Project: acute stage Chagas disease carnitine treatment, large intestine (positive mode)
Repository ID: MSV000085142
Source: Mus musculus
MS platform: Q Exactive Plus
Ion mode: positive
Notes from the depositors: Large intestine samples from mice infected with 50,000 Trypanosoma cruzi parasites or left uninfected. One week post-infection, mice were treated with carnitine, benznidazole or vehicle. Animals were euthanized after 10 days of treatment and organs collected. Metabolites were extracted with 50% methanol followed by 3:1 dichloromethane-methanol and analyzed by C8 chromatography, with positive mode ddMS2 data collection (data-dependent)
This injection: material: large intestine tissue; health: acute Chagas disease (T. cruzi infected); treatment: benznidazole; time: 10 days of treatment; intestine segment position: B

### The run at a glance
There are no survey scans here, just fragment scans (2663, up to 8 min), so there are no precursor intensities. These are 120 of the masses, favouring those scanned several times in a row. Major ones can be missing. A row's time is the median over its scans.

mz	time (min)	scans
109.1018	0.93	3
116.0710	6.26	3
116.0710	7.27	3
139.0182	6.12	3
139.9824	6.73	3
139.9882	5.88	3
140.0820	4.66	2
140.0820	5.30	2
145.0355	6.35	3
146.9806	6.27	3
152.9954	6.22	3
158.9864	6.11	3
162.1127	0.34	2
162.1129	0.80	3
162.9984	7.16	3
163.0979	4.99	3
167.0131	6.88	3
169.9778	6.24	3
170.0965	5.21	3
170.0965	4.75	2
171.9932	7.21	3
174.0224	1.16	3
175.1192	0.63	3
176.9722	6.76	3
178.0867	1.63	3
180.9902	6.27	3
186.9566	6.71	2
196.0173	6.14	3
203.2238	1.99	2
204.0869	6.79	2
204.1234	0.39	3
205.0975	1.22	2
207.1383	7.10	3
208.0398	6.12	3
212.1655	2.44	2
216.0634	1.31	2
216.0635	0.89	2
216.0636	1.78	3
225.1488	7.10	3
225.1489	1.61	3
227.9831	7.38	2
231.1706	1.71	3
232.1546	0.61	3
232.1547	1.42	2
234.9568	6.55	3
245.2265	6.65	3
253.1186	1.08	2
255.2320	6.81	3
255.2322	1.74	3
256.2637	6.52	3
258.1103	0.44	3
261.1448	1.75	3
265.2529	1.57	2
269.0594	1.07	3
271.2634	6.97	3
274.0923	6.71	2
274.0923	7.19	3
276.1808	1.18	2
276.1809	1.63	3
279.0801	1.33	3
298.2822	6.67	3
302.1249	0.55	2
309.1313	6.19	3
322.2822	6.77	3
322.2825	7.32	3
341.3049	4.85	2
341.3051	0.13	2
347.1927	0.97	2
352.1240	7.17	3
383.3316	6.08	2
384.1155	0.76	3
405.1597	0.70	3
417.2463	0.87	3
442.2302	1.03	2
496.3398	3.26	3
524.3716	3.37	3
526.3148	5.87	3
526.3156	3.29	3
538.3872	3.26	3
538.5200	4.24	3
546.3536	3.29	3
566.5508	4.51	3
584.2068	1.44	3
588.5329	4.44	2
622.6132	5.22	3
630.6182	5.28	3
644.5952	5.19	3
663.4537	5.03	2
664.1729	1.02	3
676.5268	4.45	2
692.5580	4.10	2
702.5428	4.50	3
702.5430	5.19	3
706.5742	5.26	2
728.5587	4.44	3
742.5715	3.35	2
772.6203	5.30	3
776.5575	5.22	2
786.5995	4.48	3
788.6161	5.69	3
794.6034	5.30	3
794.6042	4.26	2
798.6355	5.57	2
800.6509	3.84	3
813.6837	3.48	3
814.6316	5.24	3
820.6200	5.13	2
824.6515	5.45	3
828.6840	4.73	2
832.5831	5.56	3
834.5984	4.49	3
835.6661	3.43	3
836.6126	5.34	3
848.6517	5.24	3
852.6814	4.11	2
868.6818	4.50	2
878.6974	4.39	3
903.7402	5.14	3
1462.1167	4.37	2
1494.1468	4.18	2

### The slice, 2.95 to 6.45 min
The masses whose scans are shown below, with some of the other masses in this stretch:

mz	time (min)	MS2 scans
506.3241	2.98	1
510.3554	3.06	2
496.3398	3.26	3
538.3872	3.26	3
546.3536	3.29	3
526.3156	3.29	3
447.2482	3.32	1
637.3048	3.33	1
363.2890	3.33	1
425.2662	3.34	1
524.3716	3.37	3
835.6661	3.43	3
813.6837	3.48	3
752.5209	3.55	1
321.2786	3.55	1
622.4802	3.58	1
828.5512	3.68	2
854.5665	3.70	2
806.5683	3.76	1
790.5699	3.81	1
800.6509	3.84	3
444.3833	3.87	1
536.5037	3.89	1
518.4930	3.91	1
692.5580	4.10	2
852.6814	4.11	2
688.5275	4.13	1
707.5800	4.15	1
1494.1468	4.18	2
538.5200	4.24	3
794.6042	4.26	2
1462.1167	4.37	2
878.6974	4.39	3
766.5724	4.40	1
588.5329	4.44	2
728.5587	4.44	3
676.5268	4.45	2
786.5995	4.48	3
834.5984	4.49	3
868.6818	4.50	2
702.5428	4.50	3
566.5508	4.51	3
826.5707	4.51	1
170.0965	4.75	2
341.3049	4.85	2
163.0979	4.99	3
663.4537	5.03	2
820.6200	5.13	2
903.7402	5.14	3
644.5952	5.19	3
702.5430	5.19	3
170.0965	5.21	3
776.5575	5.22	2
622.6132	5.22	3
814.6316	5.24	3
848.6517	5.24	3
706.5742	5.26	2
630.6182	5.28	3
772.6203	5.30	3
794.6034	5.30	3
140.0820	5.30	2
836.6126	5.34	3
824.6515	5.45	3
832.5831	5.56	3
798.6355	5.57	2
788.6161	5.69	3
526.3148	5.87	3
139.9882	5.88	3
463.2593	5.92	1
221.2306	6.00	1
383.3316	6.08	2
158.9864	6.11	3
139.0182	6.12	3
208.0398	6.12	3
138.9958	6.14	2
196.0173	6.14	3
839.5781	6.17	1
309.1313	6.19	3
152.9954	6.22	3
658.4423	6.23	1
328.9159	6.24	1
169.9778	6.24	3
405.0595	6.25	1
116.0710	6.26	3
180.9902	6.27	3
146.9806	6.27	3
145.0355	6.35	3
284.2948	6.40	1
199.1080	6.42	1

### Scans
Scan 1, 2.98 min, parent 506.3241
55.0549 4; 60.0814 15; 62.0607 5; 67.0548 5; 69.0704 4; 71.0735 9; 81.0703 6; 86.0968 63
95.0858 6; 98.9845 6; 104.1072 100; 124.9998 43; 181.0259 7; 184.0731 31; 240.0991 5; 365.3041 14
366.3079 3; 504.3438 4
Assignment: Composition C25H49NO7P+; not identified further. Class: Glycerophospholipids.
Fragment ions: 365.3041 C23H41O3+ (C2H8NO4P lost); 240.0991 C8H19NO5P+; 184.0731 C5H15NO4P+; 181.0259 C5H10O5P+; 124.9998 C2H6O4P+; 104.1072 C5H14NO+; 98.9845 H4O4P+; 95.0858 C7H11+; 86.0968 C5H12N+; 81.0703 C6H9+; 69.0704 C5H9+; 67.0548 C5H7+; 62.0607 C2H8NO+; 60.0814 C3H10N+

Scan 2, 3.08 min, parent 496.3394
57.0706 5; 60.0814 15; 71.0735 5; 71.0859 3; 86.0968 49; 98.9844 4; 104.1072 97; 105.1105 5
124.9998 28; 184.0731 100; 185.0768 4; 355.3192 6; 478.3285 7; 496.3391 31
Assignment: Composition C24H51NO7P+; not identified further. Class: Glycerophospholipids.
Fragment ions: 496.3391 C24H51NO7P+ precursor; 478.3285 C24H49NO6P+ (H2O lost); 184.0731 C5H15NO4P+; 124.9998 C2H6O4P+; 104.1072 C5H14NO+; 86.0968 C5H12N+; 60.0814 C3H10N+; 57.0706 C4H9+

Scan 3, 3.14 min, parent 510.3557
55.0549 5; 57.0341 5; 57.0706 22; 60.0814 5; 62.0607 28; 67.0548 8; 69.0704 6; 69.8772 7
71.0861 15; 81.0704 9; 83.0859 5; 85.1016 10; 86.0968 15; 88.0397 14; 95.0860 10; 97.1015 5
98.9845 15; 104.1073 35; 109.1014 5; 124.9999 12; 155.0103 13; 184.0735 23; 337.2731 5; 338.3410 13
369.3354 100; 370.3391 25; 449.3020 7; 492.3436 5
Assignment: Composition C25H53NO7P+; not identified further. Class: Glycerophospholipids.
Fragment ions: 492.3436 C25H51NO6P+ (H2O lost); 449.3020 C23H46O6P+ (C2H7NO lost); 369.3354 C23H45O3+ (C2H8NO4P lost); 338.3410 C22H44NO+ (C3H9O6P lost); 184.0735 C5H15NO4P+; 155.0103 C3H8O5P+; 124.9999 C2H6O4P+; 109.1014 C8H13+; 104.1073 C5H14NO+; 98.9845 H4O4P+; 97.1015 C7H13+; 95.0860 C7H11+; 88.0397 C3H6NO2+; 86.0968 C5H12N+; 85.1016 C6H13+; 83.0859 C6H11+; 81.0704 C6H9+; 71.0861 C5H11+; 69.0704 C5H9+; 67.0548 C5H7+; 62.0607 C2H8NO+; 60.0814 C3H10N+; 57.0706 C4H9+; 57.0341 C3H5O+; 55.0549 C4H7+

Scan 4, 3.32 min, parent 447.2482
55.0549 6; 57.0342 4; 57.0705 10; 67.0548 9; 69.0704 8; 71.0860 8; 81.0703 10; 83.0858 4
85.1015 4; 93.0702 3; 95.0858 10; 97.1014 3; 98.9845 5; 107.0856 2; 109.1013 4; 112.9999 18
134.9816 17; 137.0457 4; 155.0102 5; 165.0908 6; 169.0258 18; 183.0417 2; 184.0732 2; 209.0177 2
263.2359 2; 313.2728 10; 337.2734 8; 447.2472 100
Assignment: C20H41NaO7P+; most likely C20H41O7P as [M+Na]+. No structure assigned.
Fragment ions: 447.2472 C20H41NaO7P+ precursor; 337.2734 C19H38NaO3+ (CH3O4P lost); 313.2728 C19H37O3+ (CH4NaO4P lost); 263.2359 C16H32NaO+ (C4H9O6P lost); 165.0908 C10H13O2+; 134.9816 CH5NaO4P+; 109.1013 C8H13+; 107.0856 C8H11+; 97.1014 C7H13+; 95.0858 C7H11+; 93.0702 C7H9+; 85.1015 C6H13+; 83.0858 C6H11+; 81.0703 C6H9+; 71.0860 C5H11+; 69.0704 C5H9+; 67.0548 C5H7+; 57.0705 C4H9+; 57.0342 C3H5O+; 55.0549 C4H7+
Ranked candidates for C20H41O7P [M+Na]+: CCCCCCCCCCCCCCCC(=O)OCC(O)COP(=O)(O)OC: 0.47; CCCCCCCCCCCCCCCC(=O)OC(CO)COP(=O)(O)OC (in silico): 0.04; other: 0.49

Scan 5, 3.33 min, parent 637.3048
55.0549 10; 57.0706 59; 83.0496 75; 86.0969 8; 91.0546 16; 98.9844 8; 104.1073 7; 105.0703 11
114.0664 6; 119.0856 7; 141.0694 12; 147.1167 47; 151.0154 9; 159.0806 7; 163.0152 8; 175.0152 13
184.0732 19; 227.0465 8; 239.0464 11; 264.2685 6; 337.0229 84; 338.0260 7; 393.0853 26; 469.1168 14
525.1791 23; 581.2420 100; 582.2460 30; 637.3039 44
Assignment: Best ion formula, uncertain: C33H51O8P2+.
Fragment ions: 637.3039 C33H51O8P2+ precursor; 581.2420 C29H43O8P2+ (C4H8 lost); 525.1791 C25H35O8P2+ (C8H16 lost); 469.1168 C21H27O8P2+ (C12H24 lost); 393.0853 C15H23O8P2+; 337.0229 C11H15O8P2+; 239.0464 C11H12O4P+; 227.0465 C10H12O4P+; 175.0152 C6H8O4P+; 163.0152 C5H8O4P+; 159.0806 C11H11O+; 151.0154 C4H8O4P+; 147.1167 C11H15+; 141.0694 C11H9+; 119.0856 C9H11+; 105.0703 C8H9+; 98.9844 H4O4P+; 91.0546 C7H7+; 83.0496 C5H7O+; 57.0706 C4H9+; 55.0549 C4H7+
Ranked candidates for C33H50O8P2 [M+H]+: CC(C)(C)c1ccc(OP2(=O)OCC3(CO2)COP(=O)(Oc2ccc(C(C)(C)C)cc2C(C)(C)C)OC3)c(C(C)(C)C)c1: 0.49; other: 0.51

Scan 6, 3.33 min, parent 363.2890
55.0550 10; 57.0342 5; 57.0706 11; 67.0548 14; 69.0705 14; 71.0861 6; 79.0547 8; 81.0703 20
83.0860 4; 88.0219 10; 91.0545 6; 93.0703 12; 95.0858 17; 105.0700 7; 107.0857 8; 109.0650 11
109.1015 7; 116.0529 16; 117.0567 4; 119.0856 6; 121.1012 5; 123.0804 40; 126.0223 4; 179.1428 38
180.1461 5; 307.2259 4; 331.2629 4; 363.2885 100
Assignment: [M+H]+ of C23H38O3; a weak lead is methyl 11-(3,4-dimethyl-5-pentylfuran-2-yl)undec-10-enoate, CCCCCc1oc(C=CCCCCCCCCC(=O)OC)c(C)c1C or something close to it.
Fragment ions: 363.2885 C23H39O3+ precursor; 331.2629 C22H35O2+ (CH4O lost); 307.2259 C19H31O3+ (C4H8 lost); 179.1428 C12H19O+ (C11H20O2 lost); 123.0804 C8H11O+; 121.1012 C9H13+; 119.0856 C9H11+; 109.1015 C8H13+; 109.0650 C7H9O+; 107.0857 C8H11+; 105.0700 C8H9+; 95.0858 C7H11+; 93.0703 C7H9+; 91.0545 C7H7+; 83.0860 C6H11+; 81.0703 C6H9+; 79.0547 C6H7+; 71.0861 C5H11+; 69.0705 C5H9+; 67.0548 C5H7+; 57.0706 C4H9+; 57.0342 C3H5O+; 55.0550 C4H7+

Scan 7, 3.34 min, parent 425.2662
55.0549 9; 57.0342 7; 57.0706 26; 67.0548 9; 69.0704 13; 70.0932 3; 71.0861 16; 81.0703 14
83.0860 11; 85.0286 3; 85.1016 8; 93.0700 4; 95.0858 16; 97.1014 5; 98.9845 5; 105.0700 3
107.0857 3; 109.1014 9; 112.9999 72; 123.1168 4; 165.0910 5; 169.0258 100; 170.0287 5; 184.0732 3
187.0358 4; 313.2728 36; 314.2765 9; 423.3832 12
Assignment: Elutes with scan 4, and the two masses fit one molecule, C20H41O7P, as [M+Na]+ there and [M+H]+ here. [M+H]+ of C20H41O7P; a weak lead is CCCCCCCCCCCCCCCC(=O)OCC(O)COP(=O)(O)OC or something close to it. Class: Glycerophospholipids.
Fragment ions: 313.2728 C19H37O3+ (CH5O4P lost); 169.0258 C4H10O5P+; 165.0910 C10H13O2+; 112.9999 CH6O4P+; 109.1014 C8H13+; 98.9845 H4O4P+; 97.1014 C7H13+; 95.0858 C7H11+; 85.1016 C6H13+; 83.0860 C6H11+; 81.0703 C6H9+; 71.0861 C5H11+; 69.0704 C5H9+; 67.0548 C5H7+; 57.0706 C4H9+; 57.0342 C3H5O+; 55.0549 C4H7+

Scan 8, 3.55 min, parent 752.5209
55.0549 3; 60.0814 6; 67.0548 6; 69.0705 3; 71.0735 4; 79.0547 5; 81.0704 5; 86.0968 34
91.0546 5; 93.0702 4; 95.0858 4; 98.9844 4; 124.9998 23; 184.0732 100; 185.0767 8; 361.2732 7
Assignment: phosphatidylcholine; PC 34:5; C42H74NO8P; [M+H]+.
Fragment ions: 361.2732 C23H37O3+; 184.0732 C5H15NO4P+; 124.9998 C2H6O4P+; 95.0858 C7H11+; 91.0546 C7H7+; 86.0968 C5H12N+; 81.0704 C6H9+; 79.0547 C6H7+; 67.0548 C5H7+; 60.0814 C3H10N+

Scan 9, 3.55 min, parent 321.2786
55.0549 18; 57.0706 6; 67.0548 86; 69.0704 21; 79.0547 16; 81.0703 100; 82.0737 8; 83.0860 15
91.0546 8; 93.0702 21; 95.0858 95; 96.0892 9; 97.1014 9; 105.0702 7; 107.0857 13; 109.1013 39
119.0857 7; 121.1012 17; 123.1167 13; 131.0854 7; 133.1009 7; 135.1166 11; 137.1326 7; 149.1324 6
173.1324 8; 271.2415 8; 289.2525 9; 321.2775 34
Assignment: Composition C21H37O2+; not identified further.
Fragment ions: 321.2775 C21H37O2+ precursor; 289.2525 C20H33O+ (CH4O lost); 271.2415 C20H31+; 173.1324 C13H17+; 149.1324 C11H17+ (C10H20O2 lost); 137.1326 C10H17+ (C11H20O2 lost); 135.1166 C10H15+ (C11H22O2 lost); 133.1009 C10H13+ (C11H24O2 lost); 131.0854 C10H11+; 123.1167 C9H15+ (C12H22O2 lost); 121.1012 C9H13+; 119.0857 C9H11+; 109.1013 C8H13+; 107.0857 C8H11+; 105.0702 C8H9+; 97.1014 C7H13+; 95.0858 C7H11+; 93.0702 C7H9+; 91.0546 C7H7+; 83.0860 C6H11+; 81.0703 C6H9+; 79.0547 C6H7+; 69.0704 C5H9+; 67.0548 C5H7+; 57.0706 C4H9+; 55.0549 C4H7+

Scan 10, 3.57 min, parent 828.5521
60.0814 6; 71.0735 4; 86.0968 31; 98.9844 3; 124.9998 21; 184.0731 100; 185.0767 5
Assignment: phosphatidylcholine; PC 40:9; C48H78NO8P; [M+H]+.
Fragment ions: 184.0731 C5H15NO4P+; 124.9998 C2H6O4P+; 86.0968 C5H12N+; 60.0814 C3H10N+

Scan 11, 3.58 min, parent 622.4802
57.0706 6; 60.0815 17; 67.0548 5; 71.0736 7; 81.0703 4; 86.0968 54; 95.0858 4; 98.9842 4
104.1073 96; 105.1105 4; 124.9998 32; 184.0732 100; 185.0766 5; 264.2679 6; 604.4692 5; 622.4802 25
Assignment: Composition C33H69NO7P+; not identified further. Class: Glycerophospholipids.
Fragment ions: 622.4802 C33H69NO7P+ precursor; 604.4692 C33H67NO6P+ (H2O lost); 264.2679 C18H34N+; 184.0732 C5H15NO4P+; 124.9998 C2H6O4P+; 104.1073 C5H14NO+; 86.0968 C5H12N+; 81.0703 C6H9+; 67.0548 C5H7+; 60.0815 C3H10N+; 57.0706 C4H9+

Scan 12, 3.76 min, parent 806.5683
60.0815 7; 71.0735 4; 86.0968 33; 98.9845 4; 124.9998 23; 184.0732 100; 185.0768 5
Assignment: PC 38:6, C46H80NO8P, [M+H]+; phosphatidylcholine by its class-specific fragments.
Fragment ions: 184.0732 C5H15NO4P+; 124.9998 C2H6O4P+; 86.0968 C5H12N+; 60.0815 C3H10N+

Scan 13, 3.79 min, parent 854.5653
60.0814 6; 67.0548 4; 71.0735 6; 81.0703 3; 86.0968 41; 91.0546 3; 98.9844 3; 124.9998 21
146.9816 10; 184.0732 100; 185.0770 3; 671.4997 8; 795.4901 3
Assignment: Composition C48H82NNaO8P+; not identified further. Class: Glycerophospholipids. This ion alone may not settle the call.
Fragment ions: 146.9816 C2H5NaO4P+; 86.0968 C5H12N+; 60.0814 C3H10N+

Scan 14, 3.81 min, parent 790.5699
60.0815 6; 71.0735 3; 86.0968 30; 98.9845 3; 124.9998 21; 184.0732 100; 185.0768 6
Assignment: [M+H]+ of PC O-38:7, C46H80NO7P.
Fragment ions: 184.0732 C5H15NO4P+; 124.9998 C2H6O4P+; 86.0968 C5H12N+; 60.0815 C3H10N+

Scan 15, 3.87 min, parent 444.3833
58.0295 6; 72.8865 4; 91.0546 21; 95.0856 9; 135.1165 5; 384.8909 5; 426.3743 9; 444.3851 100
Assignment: Composition C29H50NO2+; not identified further.
Fragment ions: 444.3851 C29H50NO2+ precursor; 426.3743 C29H48NO+ (H2O lost); 135.1165 C10H15+; 95.0856 C7H11+; 91.0546 C7H7+; 58.0295 C2H4NO+
Ranked candidates for C29H49NO2 [M+H]+: 9-benzyl-7-pentadecyl-3-oxa-9-azabicyclo[3.3.1]nonan-7-ol, CCCCCCCCCCCCCCCC1(O)CC2COCC(C1)N2Cc1ccccc1: 0.22; CC(C)C(CCC(C)C1CCC2(C)C3CCC4C(C)C(O)CCC45CC35CCC12C)=NO: 0.09; benzyl N-[(Z)-henicos-12-enyl]carbamate, CCCCCCCCC=CCCCCCCCCCCCNC(=O)OCc1ccccc1: 0.04; other: 0.65

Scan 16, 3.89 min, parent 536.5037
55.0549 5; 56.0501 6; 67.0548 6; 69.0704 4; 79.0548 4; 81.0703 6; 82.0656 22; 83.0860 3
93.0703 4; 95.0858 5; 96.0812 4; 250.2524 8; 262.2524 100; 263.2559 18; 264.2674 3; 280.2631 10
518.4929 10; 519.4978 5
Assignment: A weak lead: Cer 34:2;O2, C34H65NO3, [M+H]+.
Fragment ions: 518.4929 C34H64NO2+ (H2O lost); 280.2631 C18H34NO+; 262.2524 C18H32N+; 250.2524 C17H32N+; 96.0812 C6H10N+; 95.0858 C7H11+; 82.0656 C5H8N+; 81.0703 C6H9+; 67.0548 C5H7+; 56.0501 C3H6N+; 55.0549 C4H7+

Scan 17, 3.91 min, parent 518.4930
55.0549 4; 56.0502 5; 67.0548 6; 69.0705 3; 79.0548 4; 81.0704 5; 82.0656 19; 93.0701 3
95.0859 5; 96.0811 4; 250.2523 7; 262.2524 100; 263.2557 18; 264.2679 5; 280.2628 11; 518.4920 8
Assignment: Elutes with scan 16, and together they fit one molecule, C34H65NO3, as [M+H]+ there and [M+H-H2O]+ here. That would make the ion C34H64NO2+.
Fragment ions: 518.4920 C34H64NO2+ precursor; 280.2628 C18H34NO+; 264.2679 C18H34N+; 262.2524 C18H32N+; 250.2523 C17H32N+; 96.0811 C6H10N+; 95.0859 C7H11+; 82.0656 C5H8N+; 81.0704 C6H9+; 79.0548 C6H7+; 67.0548 C5H7+; 56.0502 C3H6N+; 55.0549 C4H7+

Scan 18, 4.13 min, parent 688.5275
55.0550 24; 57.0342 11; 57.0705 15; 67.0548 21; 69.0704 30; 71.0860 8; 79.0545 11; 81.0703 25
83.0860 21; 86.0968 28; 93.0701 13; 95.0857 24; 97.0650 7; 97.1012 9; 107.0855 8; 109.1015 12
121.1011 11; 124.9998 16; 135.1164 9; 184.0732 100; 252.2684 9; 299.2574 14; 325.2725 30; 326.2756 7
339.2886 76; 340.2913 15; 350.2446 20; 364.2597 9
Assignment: Composition C38H75NO7P+; not identified further. Class: Glycerophospholipids.
Fragment ions: 350.2446 C17H37NO4P+; 339.2886 C21H39O3+; 299.2574 C18H35O3+; 252.2684 C17H34N+; 184.0732 C5H15NO4P+; 135.1164 C10H15+; 124.9998 C2H6O4P+; 121.1011 C9H13+; 109.1015 C8H13+; 107.0855 C8H11+; 97.1012 C7H13+; 97.0650 C6H9O+; 95.0857 C7H11+; 93.0701 C7H9+; 86.0968 C5H12N+; 83.0860 C6H11+; 81.0703 C6H9+; 79.0545 C6H7+; 71.0860 C5H11+; 69.0704 C5H9+; 67.0548 C5H7+; 57.0705 C4H9+; 57.0342 C3H5O+; 55.0550 C4H7+

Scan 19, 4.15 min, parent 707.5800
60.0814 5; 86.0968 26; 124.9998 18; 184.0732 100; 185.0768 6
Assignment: A weak lead: PC O-31:0, C39H80NO7P, [M+H]+. What was isolated is the M+1 isotope of that ion.

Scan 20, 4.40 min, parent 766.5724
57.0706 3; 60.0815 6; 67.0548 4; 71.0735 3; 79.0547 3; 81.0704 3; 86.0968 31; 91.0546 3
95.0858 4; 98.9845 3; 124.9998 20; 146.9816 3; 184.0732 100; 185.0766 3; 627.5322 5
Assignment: Composition C44H81NO7P+; not identified further. Class: Glycerophospholipids.
Fragment ions: 184.0732 C5H15NO4P+; 124.9998 C2H6O4P+; 86.0968 C5H12N+; 67.0548 C5H7+; 60.0815 C3H10N+

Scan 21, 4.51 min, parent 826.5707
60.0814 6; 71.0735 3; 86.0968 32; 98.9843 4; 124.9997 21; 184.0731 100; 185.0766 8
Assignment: Best ion formula, uncertain: C47H82NNaO7P+. Class: Glycerophospholipids.
Fragment ions: 86.0968 C5H12N+; 60.0814 C3H10N+

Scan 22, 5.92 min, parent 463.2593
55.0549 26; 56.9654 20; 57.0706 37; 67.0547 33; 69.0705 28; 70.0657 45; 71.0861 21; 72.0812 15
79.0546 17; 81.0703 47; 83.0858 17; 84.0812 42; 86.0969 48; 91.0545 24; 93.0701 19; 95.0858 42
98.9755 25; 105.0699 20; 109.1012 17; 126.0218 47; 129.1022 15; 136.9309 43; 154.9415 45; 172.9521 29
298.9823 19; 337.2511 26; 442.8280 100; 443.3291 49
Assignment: Fragments with one fitting formula: 109.1012 C8H13+, 105.0699 C8H9+, 95.0858 C7H11+, 93.0701 C7H9+, 91.0545 C7H7+, 86.0969 C5H12N+, 84.0812 C5H10N+, 83.0858 C6H11+, 81.0703 C6H9+, 79.0546 C6H7+, 72.0812 C4H10N+, 71.0861 C5H11+, 70.0657 C4H8N+, 69.0705 C5H9+, 67.0547 C5H7+, 57.0706 C4H9+, 55.0549 C4H7+.

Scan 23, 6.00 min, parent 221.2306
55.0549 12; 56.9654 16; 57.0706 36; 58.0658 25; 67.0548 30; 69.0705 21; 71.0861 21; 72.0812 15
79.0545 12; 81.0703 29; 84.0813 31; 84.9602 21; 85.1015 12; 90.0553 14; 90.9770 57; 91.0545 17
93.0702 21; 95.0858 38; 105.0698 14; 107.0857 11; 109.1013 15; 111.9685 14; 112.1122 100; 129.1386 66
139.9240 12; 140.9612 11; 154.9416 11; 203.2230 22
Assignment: Not annotated.

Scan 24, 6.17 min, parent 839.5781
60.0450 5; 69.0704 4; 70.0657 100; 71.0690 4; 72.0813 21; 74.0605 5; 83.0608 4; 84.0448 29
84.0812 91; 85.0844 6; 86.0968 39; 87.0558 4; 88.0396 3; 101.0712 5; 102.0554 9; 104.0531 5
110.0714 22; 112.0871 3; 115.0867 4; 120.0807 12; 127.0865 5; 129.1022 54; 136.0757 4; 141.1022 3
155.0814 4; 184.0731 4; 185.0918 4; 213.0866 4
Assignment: Fragments with one fitting formula: 120.0807 C8H10N+, 110.0714 C5H8N3+, 102.0554 C4H8NO2+, 86.0968 C5H12N+, 84.0812 C5H10N+, 84.0448 C4H6NO+, 72.0813 C4H10N+, 70.0657 C4H8N+.

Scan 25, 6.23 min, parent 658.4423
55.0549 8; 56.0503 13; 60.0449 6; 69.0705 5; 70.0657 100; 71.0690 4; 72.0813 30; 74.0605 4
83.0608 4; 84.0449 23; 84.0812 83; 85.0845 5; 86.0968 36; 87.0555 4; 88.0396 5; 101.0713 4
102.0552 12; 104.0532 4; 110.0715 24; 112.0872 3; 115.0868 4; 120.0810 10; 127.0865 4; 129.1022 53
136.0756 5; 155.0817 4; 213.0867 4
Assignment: Formula candidates: C37H60N3O7+ 0.11. Fragments with one fitting formula: 120.0810 C8H10N+, 110.0715 C5H8N3+, 102.0552 C4H8NO2+, 88.0396 C3H6NO2+, 86.0968 C5H12N+, 84.0812 C5H10N+, 84.0449 C4H6NO+, 72.0813 C4H10N+, 70.0657 C4H8N+, 60.0449 C2H6NO+, 56.0503 C3H6N+, 55.0549 C4H7+.

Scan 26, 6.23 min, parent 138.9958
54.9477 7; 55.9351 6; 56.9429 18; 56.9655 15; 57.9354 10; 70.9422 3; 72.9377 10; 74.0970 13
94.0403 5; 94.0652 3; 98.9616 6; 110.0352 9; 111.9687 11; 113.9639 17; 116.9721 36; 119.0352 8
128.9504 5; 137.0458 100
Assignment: Likely inorganic or metal-containing ion. This scan alone may not settle the call.

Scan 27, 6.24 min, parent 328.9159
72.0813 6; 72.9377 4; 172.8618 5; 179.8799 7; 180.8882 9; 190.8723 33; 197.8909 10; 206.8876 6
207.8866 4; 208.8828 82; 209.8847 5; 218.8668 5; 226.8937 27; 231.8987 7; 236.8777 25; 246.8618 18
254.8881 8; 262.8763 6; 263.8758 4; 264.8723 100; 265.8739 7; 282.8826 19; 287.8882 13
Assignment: Likely inorganic or metal-containing ion.

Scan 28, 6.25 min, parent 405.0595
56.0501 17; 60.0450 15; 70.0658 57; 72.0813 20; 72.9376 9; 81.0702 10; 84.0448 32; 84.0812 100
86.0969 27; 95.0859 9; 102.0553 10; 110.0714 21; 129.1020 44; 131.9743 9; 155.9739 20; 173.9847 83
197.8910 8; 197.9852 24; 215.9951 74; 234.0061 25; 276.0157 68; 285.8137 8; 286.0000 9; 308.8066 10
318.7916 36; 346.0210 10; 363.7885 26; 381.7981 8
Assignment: Fragments with one fitting formula: 110.0714 C5H8N3+, 102.0553 C4H8NO2+, 95.0859 C7H11+, 86.0969 C5H12N+, 84.0812 C5H10N+, 84.0448 C4H6NO+, 81.0702 C6H9+, 72.0813 C4H10N+, 70.0658 C4H8N+, 60.0450 C2H6NO+, 56.0501 C3H6N+.

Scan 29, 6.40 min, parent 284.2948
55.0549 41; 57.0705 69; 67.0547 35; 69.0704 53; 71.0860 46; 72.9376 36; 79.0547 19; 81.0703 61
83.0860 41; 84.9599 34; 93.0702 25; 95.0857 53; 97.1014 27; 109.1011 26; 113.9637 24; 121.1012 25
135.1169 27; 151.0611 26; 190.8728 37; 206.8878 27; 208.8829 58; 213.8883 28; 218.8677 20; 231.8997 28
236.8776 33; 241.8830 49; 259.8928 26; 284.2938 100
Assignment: Composition C18H38NO+; not identified further.
Fragment ions: 284.2938 C18H38NO+ precursor; 135.1169 C10H15+; 121.1012 C9H13+; 109.1011 C8H13+; 97.1014 C7H13+ (C11H25NO lost); 95.0857 C7H11+; 93.0702 C7H9+; 83.0860 C6H11+; 81.0703 C6H9+; 79.0547 C6H7+; 71.0860 C5H11+; 69.0704 C5H9+; 67.0547 C5H7+; 57.0705 C4H9+; 55.0549 C4H7+

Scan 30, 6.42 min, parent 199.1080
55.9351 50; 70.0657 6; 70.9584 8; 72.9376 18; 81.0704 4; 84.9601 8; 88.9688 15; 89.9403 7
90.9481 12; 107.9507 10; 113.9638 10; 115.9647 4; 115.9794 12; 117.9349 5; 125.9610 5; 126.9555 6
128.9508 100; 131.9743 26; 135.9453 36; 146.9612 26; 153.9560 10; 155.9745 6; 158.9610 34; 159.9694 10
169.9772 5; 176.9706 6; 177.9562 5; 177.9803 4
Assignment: Best ion formula, uncertain: C9H15N2O3+. The call may need more than this one scan. Much of the strong signal is not assigned to this ion.

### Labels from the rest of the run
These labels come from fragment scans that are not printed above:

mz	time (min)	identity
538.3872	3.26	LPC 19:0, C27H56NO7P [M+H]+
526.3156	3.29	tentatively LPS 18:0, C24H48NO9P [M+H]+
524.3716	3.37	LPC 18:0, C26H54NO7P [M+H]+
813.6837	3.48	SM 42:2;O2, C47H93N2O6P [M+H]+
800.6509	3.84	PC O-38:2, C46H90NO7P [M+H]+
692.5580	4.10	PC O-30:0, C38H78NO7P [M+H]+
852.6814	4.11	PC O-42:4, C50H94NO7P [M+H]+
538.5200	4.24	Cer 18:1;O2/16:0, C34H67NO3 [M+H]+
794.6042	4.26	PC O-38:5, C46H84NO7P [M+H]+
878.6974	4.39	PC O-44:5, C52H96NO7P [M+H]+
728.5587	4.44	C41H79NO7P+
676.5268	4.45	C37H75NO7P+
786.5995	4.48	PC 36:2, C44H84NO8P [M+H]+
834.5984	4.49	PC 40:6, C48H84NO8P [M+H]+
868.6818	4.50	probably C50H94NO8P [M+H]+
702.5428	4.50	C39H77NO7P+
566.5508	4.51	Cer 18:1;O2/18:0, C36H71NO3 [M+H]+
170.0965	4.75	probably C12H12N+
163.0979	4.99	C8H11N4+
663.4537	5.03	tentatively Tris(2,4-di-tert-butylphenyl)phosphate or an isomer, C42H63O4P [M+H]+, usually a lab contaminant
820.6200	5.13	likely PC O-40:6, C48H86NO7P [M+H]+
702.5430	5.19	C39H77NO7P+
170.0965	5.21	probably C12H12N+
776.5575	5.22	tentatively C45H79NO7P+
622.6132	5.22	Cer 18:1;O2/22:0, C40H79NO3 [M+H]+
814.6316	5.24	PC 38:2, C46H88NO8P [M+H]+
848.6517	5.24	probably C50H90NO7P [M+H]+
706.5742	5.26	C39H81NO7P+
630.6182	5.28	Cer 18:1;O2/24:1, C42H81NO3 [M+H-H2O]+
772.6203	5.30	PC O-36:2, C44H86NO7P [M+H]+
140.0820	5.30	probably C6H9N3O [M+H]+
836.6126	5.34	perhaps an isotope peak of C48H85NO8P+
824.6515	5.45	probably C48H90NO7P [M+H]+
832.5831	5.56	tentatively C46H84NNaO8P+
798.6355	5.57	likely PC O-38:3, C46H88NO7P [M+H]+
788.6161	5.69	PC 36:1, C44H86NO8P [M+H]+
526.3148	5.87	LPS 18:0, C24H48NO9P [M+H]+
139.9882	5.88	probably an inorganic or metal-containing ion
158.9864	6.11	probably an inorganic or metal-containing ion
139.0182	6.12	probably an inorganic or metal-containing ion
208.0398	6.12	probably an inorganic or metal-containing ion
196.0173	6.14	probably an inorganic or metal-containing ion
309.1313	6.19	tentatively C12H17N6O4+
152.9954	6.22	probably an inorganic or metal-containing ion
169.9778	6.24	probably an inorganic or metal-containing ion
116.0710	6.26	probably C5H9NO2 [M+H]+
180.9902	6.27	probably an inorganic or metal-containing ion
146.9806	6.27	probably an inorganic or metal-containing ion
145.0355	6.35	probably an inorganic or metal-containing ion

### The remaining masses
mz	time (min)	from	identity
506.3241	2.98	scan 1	C25H49NO7P+
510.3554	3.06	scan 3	C25H53NO7P+
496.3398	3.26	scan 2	C24H51NO7P+
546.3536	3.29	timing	probably [M+Na]+ of the molecule that gives 524.3716 (LPC 18:0)
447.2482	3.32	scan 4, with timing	probably [M+Na]+ of the molecule that gives 425.2662 (tentatively CCCCCCCCCCCCCCCC(=O)OCC(O)COP(=O)(O)OC or an isomer)
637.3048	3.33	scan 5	tentatively C33H51O8P2+
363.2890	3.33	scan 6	tentatively methyl 11-(3,4-dimethyl-5-pentylfuran-2-yl)undec-10-enoate or an isomer, C23H38O3 [M+H]+
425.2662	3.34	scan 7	tentatively CCCCCCCCCCCCCCCC(=O)OCC(O)COP(=O)(O)OC or an isomer, C20H41O7P [M+H]+
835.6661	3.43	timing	probably [M+Na]+ of the molecule that gives 813.6837 (SM 42:2;O2)
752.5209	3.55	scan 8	PC 34:5, C42H74NO8P [M+H]+
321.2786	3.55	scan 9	C21H37O2+
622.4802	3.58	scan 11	C33H69NO7P+
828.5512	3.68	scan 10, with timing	PC 40:9, C48H78NO8P [M+H]+, though it may just be [M+Na]+ of the molecule that gives 806.5683 (PC 38:6)
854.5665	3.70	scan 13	probably C48H82NNaO8P+
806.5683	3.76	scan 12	PC 38:6, C46H80NO8P [M+H]+
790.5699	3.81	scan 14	PC O-38:7, C46H80NO7P [M+H]+
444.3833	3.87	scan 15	C29H50NO2+
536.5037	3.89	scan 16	tentatively Cer 34:2;O2, C34H65NO3 [M+H]+
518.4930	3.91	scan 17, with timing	probably [M+H-H2O]+ of the molecule that gives 536.5037 (tentatively Cer 34:2;O2)
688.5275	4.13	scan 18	C38H75NO7P+
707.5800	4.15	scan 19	perhaps an isotope peak of C39H81NO7P+
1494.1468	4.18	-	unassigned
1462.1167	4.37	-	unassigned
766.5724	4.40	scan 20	C44H81NO7P+
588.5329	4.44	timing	probably [M+Na]+ of the molecule that gives 566.5508 (Cer 18:1;O2/18:0)
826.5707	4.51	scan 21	tentatively C47H82NNaO7P+
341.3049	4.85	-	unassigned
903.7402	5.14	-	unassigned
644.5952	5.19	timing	probably [M+Na]+ of the molecule that gives 622.6132 (Cer 18:1;O2/22:0)
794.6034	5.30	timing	probably [M+Na]+ of the molecule that gives 772.6203 (PC O-36:2)
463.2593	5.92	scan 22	unassigned
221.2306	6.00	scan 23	unassigned
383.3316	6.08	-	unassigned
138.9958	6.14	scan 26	probably an inorganic or metal-containing ion
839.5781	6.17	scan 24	unassigned
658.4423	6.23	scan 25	unassigned
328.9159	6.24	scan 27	probably an inorganic or metal-containing ion
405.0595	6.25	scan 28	unassigned
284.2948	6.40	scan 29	C18H38NO+
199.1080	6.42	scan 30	tentatively C9H15N2O3+ (the spectrum may be mixed)

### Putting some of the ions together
- At 3.34 min, 2 masses probably come from one molecule, tentatively CCCCCCCCCCCCCCCC(=O)OCC(O)COP(=O)(O)OC or an isomer (C20H41O7P): 425.2662 [M+H]+ and 447.2482 [M+Na]+.
- At 3.37 min, 2 masses probably come from one molecule, LPC 18:0 (C26H54NO7P): 524.3716 [M+H]+ and 546.3536 [M+Na]+.
- At 3.48 min, 2 masses probably come from one molecule, SM 42:2;O2 (C47H93N2O6P): 813.6837 [M+H]+ and 835.6661 [M+Na]+.
- At 3.89 min, 2 masses probably come from one molecule, tentatively Cer 34:2;O2 (C34H65NO3): 536.5037 [M+H]+ and 518.4930 [M+H-H2O]+.
- At 4.51 min, 2 masses probably come from one molecule, Cer 18:1;O2/18:0 (C36H71NO3): 566.5508 [M+H]+ and 588.5329 [M+Na]+.
- At 5.22 min, 2 masses probably come from one molecule, Cer 18:1;O2/22:0 (C40H79NO3): 622.6132 [M+H]+ and 644.5952 [M+Na]+.
- At 5.30 min, 2 masses probably come from one molecule, PC O-36:2 (C44H86NO7P): 772.6203 [M+H]+ and 794.6034 [M+Na]+.